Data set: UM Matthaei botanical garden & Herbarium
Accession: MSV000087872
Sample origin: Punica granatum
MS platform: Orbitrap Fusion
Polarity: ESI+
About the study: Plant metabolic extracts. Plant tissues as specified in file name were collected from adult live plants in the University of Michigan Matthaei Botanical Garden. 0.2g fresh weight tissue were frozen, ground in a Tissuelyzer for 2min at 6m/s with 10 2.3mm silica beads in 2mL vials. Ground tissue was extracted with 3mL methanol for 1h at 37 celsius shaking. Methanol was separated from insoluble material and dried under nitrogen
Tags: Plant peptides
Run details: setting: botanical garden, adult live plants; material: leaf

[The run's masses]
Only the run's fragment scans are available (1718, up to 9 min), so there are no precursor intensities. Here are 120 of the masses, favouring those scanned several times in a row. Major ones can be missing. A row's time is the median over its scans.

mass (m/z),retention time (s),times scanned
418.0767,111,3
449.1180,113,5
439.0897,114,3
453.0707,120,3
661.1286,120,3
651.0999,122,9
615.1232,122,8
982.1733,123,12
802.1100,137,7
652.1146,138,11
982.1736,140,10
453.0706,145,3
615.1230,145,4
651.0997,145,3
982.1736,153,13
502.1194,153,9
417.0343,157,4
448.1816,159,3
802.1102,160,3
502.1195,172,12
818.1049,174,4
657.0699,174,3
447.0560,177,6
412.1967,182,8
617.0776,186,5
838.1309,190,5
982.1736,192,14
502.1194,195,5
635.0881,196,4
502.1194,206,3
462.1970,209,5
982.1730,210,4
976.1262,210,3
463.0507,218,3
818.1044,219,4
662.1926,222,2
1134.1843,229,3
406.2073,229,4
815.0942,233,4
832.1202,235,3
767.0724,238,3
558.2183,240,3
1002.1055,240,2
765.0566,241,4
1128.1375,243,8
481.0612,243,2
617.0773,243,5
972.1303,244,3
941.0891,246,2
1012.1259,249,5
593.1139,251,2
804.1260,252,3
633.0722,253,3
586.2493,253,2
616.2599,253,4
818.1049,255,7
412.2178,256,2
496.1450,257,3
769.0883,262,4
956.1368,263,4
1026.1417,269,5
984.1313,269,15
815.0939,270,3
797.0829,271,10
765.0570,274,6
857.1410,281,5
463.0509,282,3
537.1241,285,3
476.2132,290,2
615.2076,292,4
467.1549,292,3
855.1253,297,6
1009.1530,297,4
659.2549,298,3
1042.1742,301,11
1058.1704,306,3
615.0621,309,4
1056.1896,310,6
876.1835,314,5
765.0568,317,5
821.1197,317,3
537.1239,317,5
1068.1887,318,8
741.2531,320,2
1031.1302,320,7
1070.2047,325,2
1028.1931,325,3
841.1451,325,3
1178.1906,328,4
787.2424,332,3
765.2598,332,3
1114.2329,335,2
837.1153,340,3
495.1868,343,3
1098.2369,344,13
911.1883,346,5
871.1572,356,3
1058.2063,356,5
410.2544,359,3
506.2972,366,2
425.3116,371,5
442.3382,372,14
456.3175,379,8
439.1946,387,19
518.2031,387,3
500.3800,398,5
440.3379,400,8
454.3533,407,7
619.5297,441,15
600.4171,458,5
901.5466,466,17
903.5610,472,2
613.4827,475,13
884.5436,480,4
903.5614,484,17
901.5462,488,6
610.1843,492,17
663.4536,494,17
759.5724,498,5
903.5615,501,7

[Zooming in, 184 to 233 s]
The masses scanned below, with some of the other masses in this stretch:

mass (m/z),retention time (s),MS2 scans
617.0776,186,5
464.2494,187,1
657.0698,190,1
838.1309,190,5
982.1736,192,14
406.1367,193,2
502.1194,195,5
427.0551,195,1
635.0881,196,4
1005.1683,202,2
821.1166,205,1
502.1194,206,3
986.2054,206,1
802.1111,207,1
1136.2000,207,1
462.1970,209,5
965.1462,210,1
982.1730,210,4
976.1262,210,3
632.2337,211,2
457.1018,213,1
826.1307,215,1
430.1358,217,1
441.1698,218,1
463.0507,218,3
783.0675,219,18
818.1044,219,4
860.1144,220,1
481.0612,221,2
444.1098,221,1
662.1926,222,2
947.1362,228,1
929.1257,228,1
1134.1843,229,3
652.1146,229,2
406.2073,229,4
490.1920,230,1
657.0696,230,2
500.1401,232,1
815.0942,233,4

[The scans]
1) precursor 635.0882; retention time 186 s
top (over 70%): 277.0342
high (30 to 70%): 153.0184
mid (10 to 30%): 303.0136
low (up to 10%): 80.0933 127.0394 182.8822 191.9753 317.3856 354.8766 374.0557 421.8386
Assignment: Likely formula C27H22O18 ([M+H]+, ion C27H23O18+). Likely class: Tannins.
Peak assignments: m/z 277.0342 C13H9O7+; m/z 153.0184 C7H5O4+

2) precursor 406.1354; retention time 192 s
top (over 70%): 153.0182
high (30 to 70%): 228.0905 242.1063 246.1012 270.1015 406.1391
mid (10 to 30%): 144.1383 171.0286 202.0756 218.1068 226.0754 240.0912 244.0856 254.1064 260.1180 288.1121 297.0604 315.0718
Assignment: The ion is C16H24NO11+. This scan alone may not settle the call.

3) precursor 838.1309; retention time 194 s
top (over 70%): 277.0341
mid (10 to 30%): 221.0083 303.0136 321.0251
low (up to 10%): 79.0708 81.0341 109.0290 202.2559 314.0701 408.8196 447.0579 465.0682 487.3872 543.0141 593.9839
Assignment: Likely formula C34H28O24 ([M+NH4]+, ion C34H32NO24+).
Peak assignments: m/z 593.9839 C18H12NO22+; m/z 465.0682 C20H17O13+; m/z 447.0579 C20H15O12+; m/z 321.0251 C14H9O9+; m/z 277.0341 C13H9O7+; m/z 109.0290 C6H5O2+

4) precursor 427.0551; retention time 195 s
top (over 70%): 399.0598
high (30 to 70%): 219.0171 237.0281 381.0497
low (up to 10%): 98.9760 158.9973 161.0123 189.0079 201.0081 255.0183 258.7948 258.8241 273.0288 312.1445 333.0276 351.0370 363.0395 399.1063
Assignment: Likely metal adduct ion.

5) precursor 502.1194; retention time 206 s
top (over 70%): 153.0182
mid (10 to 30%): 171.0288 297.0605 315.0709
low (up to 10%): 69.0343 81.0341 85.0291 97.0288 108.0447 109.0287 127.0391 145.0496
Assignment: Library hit: [3,4,5-trihydroxy-6-(3,4,5-trihydroxybenzoyl)oxyoxan-2-yl]methyl 3,4,5-trihydroxybenzoate; C20H20O14; [M+NH4]+; O=C(OCC1OC(OC(=O)c2cc(O)c(O)c(O)c2)C(O)C(O)C1O)c1cc(O)c(O)c(O)c1. Regioisomers cannot be ruled out by MS2.
Peak assignments: m/z 315.0709 C13H15O9+; m/z 297.0605 C13H13O8+; m/z 171.0288 C7H7O5+; m/z 153.0182 C7H5O4+; m/z 145.0496 C6H9O4+; m/z 109.0287 C6H5O2+; m/z 108.0447 C6H6NO+; m/z 97.0288 C5H5O2+; m/z 85.0291 C4H5O2+; m/z 81.0341 C5H5O+

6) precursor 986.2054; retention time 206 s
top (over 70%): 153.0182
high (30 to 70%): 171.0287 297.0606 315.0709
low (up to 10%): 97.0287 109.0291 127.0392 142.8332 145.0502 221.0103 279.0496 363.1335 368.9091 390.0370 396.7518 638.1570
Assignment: Appears at about the same time as scan 5, and together they fit one molecule, C20H20O14, as [M+NH4]+ there and [2M+NH4]+ here. Going by this scan only: Likely O=C(OCC1OC(OC(=O)c2cc(O)c(O)c(O)c2)C(O)C(O)C1O)c1cc(O)c(O)c(O)c1 or a close isomer (C20H20O14, [2M+NH4]+). This ion alone may not settle the call.
Peak assignments: m/z 315.0709 C13H15O9+; m/z 297.0606 C13H13O8+; m/z 171.0287 C7H7O5+; m/z 153.0182 C7H5O4+; m/z 145.0502 C6H9O4+; m/z 97.0287 C5H5O2+

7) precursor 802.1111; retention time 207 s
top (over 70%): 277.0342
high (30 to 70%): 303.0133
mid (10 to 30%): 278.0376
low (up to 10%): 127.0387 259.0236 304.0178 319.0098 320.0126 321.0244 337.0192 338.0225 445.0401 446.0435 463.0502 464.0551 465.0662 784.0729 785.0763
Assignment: Tentatively Pedunculagin, O=C1OCC2OC(O)C3OC(=O)c4cc(O)c(O)c(O)c4-c4c(cc(O)c(O)c4O)C(=O)OC3C2OC(=O)c2cc(O)c(O)c(O)c2-c2c1cc(O)c(O)c2O or a related isomer (C34H24O22, [M+NH4]+). Likely class: Tannins.
Chance of each structure for C34H24O22 [M+NH4]+: 33% Pedunculagin, O=C1OCC2OC(O)C3OC(=O)c4cc(O)c(O)c(O)c4-c4c(cc(O)c(O)c4O)C(=O)OC3C2OC(=O)c2cc(O)c(O)c(O)c2-c2c1cc(O)c(O)c2O; 5% O=C1OCC2OC(O)C3OC(=O)c4cc(O)c(O)c(O)c4-c4c(cc(O)c(O)c4O)C(=O)OC2C3OC(=O)c2cc(O)c(O)c(O)c2-c2c1cc(O)c(O)c2O; 5% O=C1OCC2OC3OC(=O)c4cc(O)c(O)c(O)c4-c4c(cc(O)c(O)c4O)C(=O)OC(C3O)C2OC(=O)c2cc(O)c(O)c(O)c2-c2c1cc(O)c(O)c2O; 57% not listed
Peak assignments: m/z 277.0342 C13H9O7+

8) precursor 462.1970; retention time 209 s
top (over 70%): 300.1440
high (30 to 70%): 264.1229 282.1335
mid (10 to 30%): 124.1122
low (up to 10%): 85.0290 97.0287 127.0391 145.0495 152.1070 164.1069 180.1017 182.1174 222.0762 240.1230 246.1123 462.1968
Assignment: The ion is C20H32NO11+.
Peak assignments: m/z 462.1968 precursor; m/z 300.1440 C14H22NO6+; m/z 282.1335 C14H20NO5+; m/z 264.1229 C14H18NO4+; m/z 240.1230 C12H18NO4+; m/z 152.1070 C9H14NO+; m/z 124.1122 C8H14N+; m/z 85.0290 C4H5O2+

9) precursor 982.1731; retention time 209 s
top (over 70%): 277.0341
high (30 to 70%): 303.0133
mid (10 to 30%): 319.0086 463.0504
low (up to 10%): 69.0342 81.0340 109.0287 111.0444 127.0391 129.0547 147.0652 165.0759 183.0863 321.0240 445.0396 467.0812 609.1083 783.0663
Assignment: Best ion formula, uncertain: C40H40NO28+.
Peak assignments: m/z 463.0504 C20H15O13+; m/z 445.0396 C20H13O12+; m/z 321.0240 C14H9O9+; m/z 277.0341 C13H9O7+; m/z 183.0863 C6H15O6+; m/z 165.0759 C6H13O5+; m/z 147.0652 C6H11O4+; m/z 129.0547 C6H9O3+; m/z 111.0444 C6H7O2+; m/z 109.0287 C6H5O2+; m/z 81.0340 C5H5O+; m/z 69.0342 C4H5O+

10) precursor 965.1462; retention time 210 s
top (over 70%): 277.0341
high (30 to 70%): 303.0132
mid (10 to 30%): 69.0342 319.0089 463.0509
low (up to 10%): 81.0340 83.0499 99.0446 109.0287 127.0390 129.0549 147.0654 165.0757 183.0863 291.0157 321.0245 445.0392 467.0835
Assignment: The ion is C40H37O28+.
Peak assignments: m/z 463.0509 C20H15O13+; m/z 445.0392 C20H13O12+; m/z 277.0341 C13H9O7+; m/z 183.0863 C6H15O6+; m/z 165.0757 C6H13O5+; m/z 147.0654 C6H11O4+; m/z 129.0549 C6H9O3+; m/z 109.0287 C6H5O2+; m/z 99.0446 C5H7O2+; m/z 81.0340 C5H5O+; m/z 69.0342 C4H5O+

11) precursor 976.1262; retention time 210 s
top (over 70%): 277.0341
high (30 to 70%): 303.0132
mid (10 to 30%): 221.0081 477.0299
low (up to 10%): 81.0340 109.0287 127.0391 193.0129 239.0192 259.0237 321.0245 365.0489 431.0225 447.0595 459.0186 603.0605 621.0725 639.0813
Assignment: Best ion formula, uncertain: C40H34NO28+. This ion alone may not settle the call.
Peak assignments: m/z 639.0813 C26H23O19+; m/z 621.0725 C26H21O18+; m/z 477.0299 C20H13O14+; m/z 321.0245 C14H9O9+; m/z 277.0341 C13H9O7+; m/z 109.0287 C6H5O2+; m/z 81.0340 C5H5O+

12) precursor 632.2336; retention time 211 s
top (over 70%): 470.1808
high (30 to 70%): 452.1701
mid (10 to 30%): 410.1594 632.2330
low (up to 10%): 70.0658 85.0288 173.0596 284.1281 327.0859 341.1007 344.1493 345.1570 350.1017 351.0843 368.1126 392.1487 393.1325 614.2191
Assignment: Likely formula C31H37NO13 ([M+H]+, ion C31H38NO13+).
Peak assignments: m/z 632.2330 precursor; m/z 470.1808 C25H28NO8+; m/z 452.1701 C25H26NO7+; m/z 410.1594 C23H24NO6+; m/z 393.1325 C23H21O6+; m/z 392.1487 C23H22NO5+; m/z 368.1126 C20H18NO6+; m/z 344.1493 C19H22NO5+; m/z 327.0859 C18H15O6+; m/z 284.1281 C17H18NO3+

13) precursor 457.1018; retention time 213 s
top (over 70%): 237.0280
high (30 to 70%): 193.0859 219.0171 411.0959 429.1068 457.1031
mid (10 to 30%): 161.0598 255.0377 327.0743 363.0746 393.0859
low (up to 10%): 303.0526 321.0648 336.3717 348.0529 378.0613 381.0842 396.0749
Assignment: Likely metal adduct ion.

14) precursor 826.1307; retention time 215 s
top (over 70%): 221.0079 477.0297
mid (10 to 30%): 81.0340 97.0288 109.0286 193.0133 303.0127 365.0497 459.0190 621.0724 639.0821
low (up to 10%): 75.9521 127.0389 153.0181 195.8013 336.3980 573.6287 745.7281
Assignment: Likely formula C33H28O24 ([M+NH4]+, ion C33H32NO24+).
Chance of each structure for C33H28O24 [M+NH4]+: 12% O=C(OC1OC(CO)C2OC(=O)C34CC(=O)C(O)(OC35C(=O)OC3C(O)COC35O)C3(O)Oc5c(O)c(O)cc(c5C34)C(=O)OC1C2O)c1cc(O)c(O)c(O)c1; 88% not listed
Peak assignments: m/z 639.0821 C26H23O19+; m/z 621.0724 C26H21O18+; m/z 477.0297 C20H13O14+; m/z 459.0190 C20H11O13+; m/z 365.0497 C16H13O10+; m/z 193.0133 C9H5O5+; m/z 153.0181 C7H5O4+; m/z 109.0286 C6H5O2+; m/z 97.0288 C5H5O2+; m/z 81.0340 C5H5O+

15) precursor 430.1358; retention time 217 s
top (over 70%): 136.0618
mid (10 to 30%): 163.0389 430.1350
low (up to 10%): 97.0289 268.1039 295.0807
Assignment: Likely formula C19H19N5O7 ([M+H]+, ion C19H20N5O7+).
Chance of each structure for C19H19N5O7 [M+H]+: 23% Nc1ncnc2c1ncn2C1OC(COC(=O)C=Cc2ccc(O)c(O)c2)C(O)C1O (in silico); 77% not listed
Peak assignments: m/z 430.1350 precursor; m/z 163.0389 C9H7O3+; m/z 136.0618 C5H6N5+

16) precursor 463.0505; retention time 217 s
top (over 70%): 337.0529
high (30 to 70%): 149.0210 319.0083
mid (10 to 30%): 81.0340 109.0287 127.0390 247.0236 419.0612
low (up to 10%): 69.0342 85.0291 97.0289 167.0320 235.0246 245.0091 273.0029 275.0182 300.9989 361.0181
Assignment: Best ion formula, uncertain: C20H15O13+.

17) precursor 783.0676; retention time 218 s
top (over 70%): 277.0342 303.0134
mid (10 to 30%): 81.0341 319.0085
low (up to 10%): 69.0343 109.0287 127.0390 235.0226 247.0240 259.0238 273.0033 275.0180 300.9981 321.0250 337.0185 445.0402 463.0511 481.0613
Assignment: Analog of Pedunculagin (O=CC1OC(=O)c2cc(O)c(O)c(O)c2-c2c(cc(O)c(O)c2O)C(=O)OC1C1OC(=O)c2cc(O)c(O)c(O)c2-c2c(cc(O)c(O)c2O)C(=O)OCC1O); mass difference -2.0157, -H2. Formula C34H22O22, [M+H]+. Most simply two fewer hydrogens (one more ring or double bond), position undetermined. The link is tentative.
Peak assignments: m/z 463.0511 C20H15O13+; m/z 445.0402 C20H13O12+; m/z 321.0250 C14H9O9+; m/z 277.0342 C13H9O7+; m/z 275.0180 C13H7O7+; m/z 259.0238 C13H7O6+; m/z 247.0240 C12H7O6+; m/z 81.0341 C5H5O+; m/z 69.0343 C4H5O+

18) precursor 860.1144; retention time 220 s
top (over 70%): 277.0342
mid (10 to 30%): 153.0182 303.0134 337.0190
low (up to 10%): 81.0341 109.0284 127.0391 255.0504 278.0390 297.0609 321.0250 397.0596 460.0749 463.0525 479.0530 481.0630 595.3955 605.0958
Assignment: Best ion formula, uncertain: C36H30NO24+.
Peak assignments: m/z 463.0525 C20H15O13+; m/z 337.0190 C14H9O10+; m/z 321.0250 C14H9O9+; m/z 277.0342 C13H9O7+; m/z 153.0182 C7H5O4+; m/z 81.0341 C5H5O+

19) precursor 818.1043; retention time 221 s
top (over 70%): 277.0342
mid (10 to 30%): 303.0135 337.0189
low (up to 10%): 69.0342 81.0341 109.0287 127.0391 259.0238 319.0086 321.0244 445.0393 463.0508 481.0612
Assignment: Likely formula C34H24O23 ([M+NH4]+, ion C34H28NO23+). Likely class: Tannins.
Peak assignments: m/z 481.0612 C20H17O14+; m/z 463.0508 C20H15O13+; m/z 337.0189 C14H9O10+; m/z 277.0342 C13H9O7+; m/z 81.0341 C5H5O+

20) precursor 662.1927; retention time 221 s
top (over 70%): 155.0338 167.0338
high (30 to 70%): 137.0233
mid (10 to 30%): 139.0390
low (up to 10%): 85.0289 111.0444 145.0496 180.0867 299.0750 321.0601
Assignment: Likely formula C27H32O18 ([M+NH4]+, ion C27H36NO18+).
Peak assignments: m/z 167.0338 C8H7O4+; m/z 155.0338 C7H7O4+; m/z 139.0390 C7H7O3+; m/z 137.0233 C7H5O3+; m/z 111.0444 C6H7O2+

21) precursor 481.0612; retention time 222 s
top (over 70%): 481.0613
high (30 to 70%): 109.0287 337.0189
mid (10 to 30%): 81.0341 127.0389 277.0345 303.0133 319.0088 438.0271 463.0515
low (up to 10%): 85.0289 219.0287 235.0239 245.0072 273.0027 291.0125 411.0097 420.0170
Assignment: The ion is C20H17O14+.
Peak assignments: m/z 481.0613 precursor; m/z 463.0515 C20H15O13+; m/z 337.0189 C14H9O10+; m/z 291.0125 C13H7O8+; m/z 277.0345 C13H9O7+; m/z 235.0239 C11H7O6+; m/z 219.0287 C11H7O5+; m/z 109.0287 C6H5O2+; m/z 85.0289 C4H5O2+; m/z 81.0341 C5H5O+

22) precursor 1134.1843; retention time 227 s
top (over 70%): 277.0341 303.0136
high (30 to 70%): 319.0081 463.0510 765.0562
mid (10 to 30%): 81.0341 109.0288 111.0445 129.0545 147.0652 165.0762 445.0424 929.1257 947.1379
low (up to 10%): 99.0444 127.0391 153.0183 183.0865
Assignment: Small ions: 111.0445 C6H7O2+, 109.0288 C6H5O2+, 99.0444 C5H7O2+, 81.0341 C5H5O+.

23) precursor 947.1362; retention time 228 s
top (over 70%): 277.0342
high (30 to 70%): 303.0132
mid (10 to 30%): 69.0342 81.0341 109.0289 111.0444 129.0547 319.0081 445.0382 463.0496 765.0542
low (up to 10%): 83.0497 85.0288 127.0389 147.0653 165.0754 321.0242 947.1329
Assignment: Best ion formula, uncertain: C40H35O27+.
Peak assignments: m/z 947.1329 precursor; m/z 765.0542 C34H21O21+; m/z 463.0496 C20H15O13+; m/z 321.0242 C14H9O9+; m/z 277.0342 C13H9O7+; m/z 147.0653 C6H11O4+; m/z 129.0547 C6H9O3+; m/z 111.0444 C6H7O2+; m/z 109.0289 C6H5O2+; m/z 85.0288 C4H5O2+; m/z 83.0497 C5H7O+; m/z 81.0341 C5H5O+; m/z 69.0342 C4H5O+

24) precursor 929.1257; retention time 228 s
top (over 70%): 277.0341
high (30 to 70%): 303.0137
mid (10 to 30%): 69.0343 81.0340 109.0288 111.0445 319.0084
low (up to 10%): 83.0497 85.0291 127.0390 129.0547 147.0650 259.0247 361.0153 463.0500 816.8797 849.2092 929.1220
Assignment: Best ion formula, uncertain: C40H33O26+.
Peak assignments: m/z 929.1220 precursor; m/z 463.0500 C20H15O13+; m/z 277.0341 C13H9O7+; m/z 259.0247 C13H7O6+; m/z 147.0650 C6H11O4+; m/z 129.0547 C6H9O3+; m/z 111.0445 C6H7O2+; m/z 109.0288 C6H5O2+; m/z 85.0291 C4H5O2+; m/z 83.0497 C5H7O+; m/z 81.0340 C5H5O+; m/z 69.0343 C4H5O+

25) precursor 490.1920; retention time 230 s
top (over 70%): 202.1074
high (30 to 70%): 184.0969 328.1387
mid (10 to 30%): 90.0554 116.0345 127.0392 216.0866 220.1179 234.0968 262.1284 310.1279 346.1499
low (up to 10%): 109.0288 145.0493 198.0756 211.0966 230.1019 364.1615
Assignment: The ion is C21H32NO12+.
Peak assignments: m/z 364.1615 C15H26NO9+; m/z 346.1499 C15H24NO8+; m/z 328.1387 C15H22NO7+; m/z 310.1279 C15H20NO6+; m/z 262.1284 C11H20NO6+; m/z 234.0968 C9H16NO6+; m/z 230.1019 C10H16NO5+; m/z 220.1179 C9H18NO5+; m/z 216.0866 C9H14NO5+; m/z 211.0966 C11H15O4+; m/z 202.1074 C9H16NO4+; m/z 198.0756 C9H12NO4+; m/z 184.0969 C9H14NO3+; m/z 145.0493 C6H9O4+; m/z 116.0345 C4H6NO3+; m/z 109.0288 C6H5O2+; m/z 90.0554 C3H8NO2+

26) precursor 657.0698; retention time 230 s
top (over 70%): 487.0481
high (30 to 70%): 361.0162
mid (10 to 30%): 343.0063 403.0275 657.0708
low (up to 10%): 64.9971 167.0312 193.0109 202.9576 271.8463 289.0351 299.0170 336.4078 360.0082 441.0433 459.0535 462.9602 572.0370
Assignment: Likely Corilagin, O=C(OC1OC2COC(=O)c3cc(O)c(O)c(O)c3-c3c(cc(O)c(O)c3O)C(=O)OC(C2O)C1O)c1cc(O)c(O)c(O)c1 or a close isomer (C27H22O18, [M+Na]+). Likely class: Tannins.
Chance of each structure for C27H22O18 [M+Na]+: 38% Corilagin, O=C(OC1OC2COC(=O)c3cc(O)c(O)c(O)c3-c3c(cc(O)c(O)c3O)C(=O)OC(C2O)C1O)c1cc(O)c(O)c(O)c1; 10% Strictinin, O=C(OC1OC2COC(=O)c3cc(O)c(O)c(O)c3-c3c(cc(O)c(O)c3O)C(=O)OC2C(O)C1O)c1cc(O)c(O)c(O)c1; 4% O=C(OC(C(=O)CO)C1OC(=O)c2cc(O)c(O)c(O)c2-c2c(cc(O)c(O)c2O)C(=O)OCC1O)c1cc(O)c(O)c(O)c1; 3% Hippomannin A, O=CC(OC(=O)c1cc(O)c(O)c(O)c1)C(O)C1OC(=O)c2cc(O)c(O)c(O)c2-c2c(cc(O)c(O)c2O)C(=O)OCC1O; 45% not listed
Peak assignments: m/z 657.0708 precursor; m/z 487.0481 C20H16NaO13+; m/z 403.0275 C16H12NaO11+; m/z 361.0162 C14H10NaO10+; m/z 343.0063 C14H8NaO9+; m/z 299.0170 C13H8NaO7+; m/z 167.0312 C6H8NaO4+

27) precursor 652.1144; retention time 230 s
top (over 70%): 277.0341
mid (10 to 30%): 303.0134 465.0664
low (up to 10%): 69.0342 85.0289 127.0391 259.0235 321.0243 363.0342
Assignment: Elutes with scan 26, and the two masses fit one molecule, C27H22O18, as [M+Na]+ there and [M+NH4]+ here. Level 2: Corilagin | C27H22O18 | [M+NH4]+ | C1(=O)OCC2OC(OC(=O)c3cc(O)c(O)c(O)c3)C(O)C(OC(=O)c3cc(O)c(O)c(O)c3-c3c1cc(O)c(O)c3O)C2O Regioisomers cannot be ruled out by MS2.
Peak assignments: m/z 465.0664 C20H17O13+; m/z 363.0342 C16H11O10+; m/z 321.0243 C14H9O9+; m/z 277.0341 C13H9O7+; m/z 85.0289 C4H5O2+

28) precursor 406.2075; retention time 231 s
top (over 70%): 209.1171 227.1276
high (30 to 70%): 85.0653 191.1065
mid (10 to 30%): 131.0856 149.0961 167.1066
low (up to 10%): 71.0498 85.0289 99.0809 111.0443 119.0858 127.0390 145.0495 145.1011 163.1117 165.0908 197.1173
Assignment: C18H28O9, seen as [M+NH4]+. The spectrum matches 12:4+3O fatty acyl hexoside, O=C(O)CC1CCC(=O)C1CC=CCCOC1OC(CO)C(O)C(O)C1O (MSI level 2). No standard was run, so an isomer is possible.
Peak assignments: m/z 227.1276 C12H19O4+; m/z 209.1171 C12H17O3+; m/z 197.1173 C11H17O3+; m/z 191.1065 C12H15O2+; m/z 167.1066 C10H15O2+; m/z 165.0908 C10H13O2+; m/z 163.1117 C11H15O+; m/z 149.0961 C10H13O+; m/z 145.1011 C11H13+; m/z 145.0495 C6H9O4+; m/z 131.0856 C10H11+; m/z 111.0443 C6H7O2+; m/z 99.0809 C6H11O+; m/z 85.0653 C5H9O+; m/z 85.0289 C4H5O2+; m/z 71.0498 C4H7O+

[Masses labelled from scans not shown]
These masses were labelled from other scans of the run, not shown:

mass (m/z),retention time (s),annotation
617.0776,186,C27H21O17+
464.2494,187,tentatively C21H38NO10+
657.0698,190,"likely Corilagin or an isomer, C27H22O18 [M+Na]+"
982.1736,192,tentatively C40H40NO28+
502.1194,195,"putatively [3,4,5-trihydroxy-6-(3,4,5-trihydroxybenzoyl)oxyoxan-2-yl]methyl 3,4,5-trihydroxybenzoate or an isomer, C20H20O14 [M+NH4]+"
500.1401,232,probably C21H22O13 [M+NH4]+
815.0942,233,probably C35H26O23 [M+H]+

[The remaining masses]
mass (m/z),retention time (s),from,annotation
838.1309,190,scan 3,probably C34H28O24 [M+NH4]+
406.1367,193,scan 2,probably C16H24NO11+
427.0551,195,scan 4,probably a metal adduct ion
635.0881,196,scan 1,probably C27H22O18 [M+H]+
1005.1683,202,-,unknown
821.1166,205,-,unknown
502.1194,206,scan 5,"putatively [3,4,5-trihydroxy-6-(3,4,5-trihydroxybenzoyl)oxyoxan-2-yl]methyl 3,4,5-trihydroxybenzoate or an isomer, C20H20O14 [M+NH4]+"
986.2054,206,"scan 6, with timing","likely O=C(OCC1OC(OC(=O)c2cc(O)c(O)c(O)c2)C(O)C(O)C1O)c1cc(O)c(O)c(O)c1 or an isomer, C20H20O14 [2M+NH4]+, though it may just be [2M+NH4]+ of the molecule that gives 502.1194 (C20H20O14)"
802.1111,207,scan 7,"tentatively Pedunculagin or an isomer, C34H24O22 [M+NH4]+"
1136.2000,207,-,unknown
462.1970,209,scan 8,C20H32NO11+
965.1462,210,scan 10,C40H37O28+
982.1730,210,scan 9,tentatively C40H40NO28+
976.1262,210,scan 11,tentatively C40H34NO28+
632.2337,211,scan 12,probably C31H37NO13 [M+H]+
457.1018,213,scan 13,probably a metal adduct ion
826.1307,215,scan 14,probably C33H28O24 [M+NH4]+
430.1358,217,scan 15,probably C19H19N5O7 [M+H]+
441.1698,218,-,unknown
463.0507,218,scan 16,tentatively C20H15O13+
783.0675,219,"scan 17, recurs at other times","probably C34H22O22 [M+H]+ (perhaps background, or a peak's tail)"
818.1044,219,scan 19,probably C34H24O23 [M+NH4]+
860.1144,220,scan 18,tentatively C36H30NO24+
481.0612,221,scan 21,C20H17O14+
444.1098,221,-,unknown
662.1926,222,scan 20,probably C27H32O18 [M+NH4]+
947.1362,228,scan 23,tentatively C40H35O27+
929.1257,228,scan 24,tentatively C40H33O26+
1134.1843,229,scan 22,unknown
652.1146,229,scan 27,"putatively Corilagin or an isomer, C27H22O18 [M+NH4]+"
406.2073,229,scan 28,"putatively 12:4+3O fatty acyl hexoside or an isomer, C18H28O9 [M+NH4]+"
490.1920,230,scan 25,C21H32NO12+
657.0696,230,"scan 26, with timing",probably [M+Na]+ of the molecule that gives 652.1146 (putatively Corilagin or an isomer)

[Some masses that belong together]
- At 229 s, 2 masses probably come from one molecule, putatively Corilagin or an isomer (C27H22O18): 652.1146 [M+NH4]+ and 657.0696 [M+Na]+.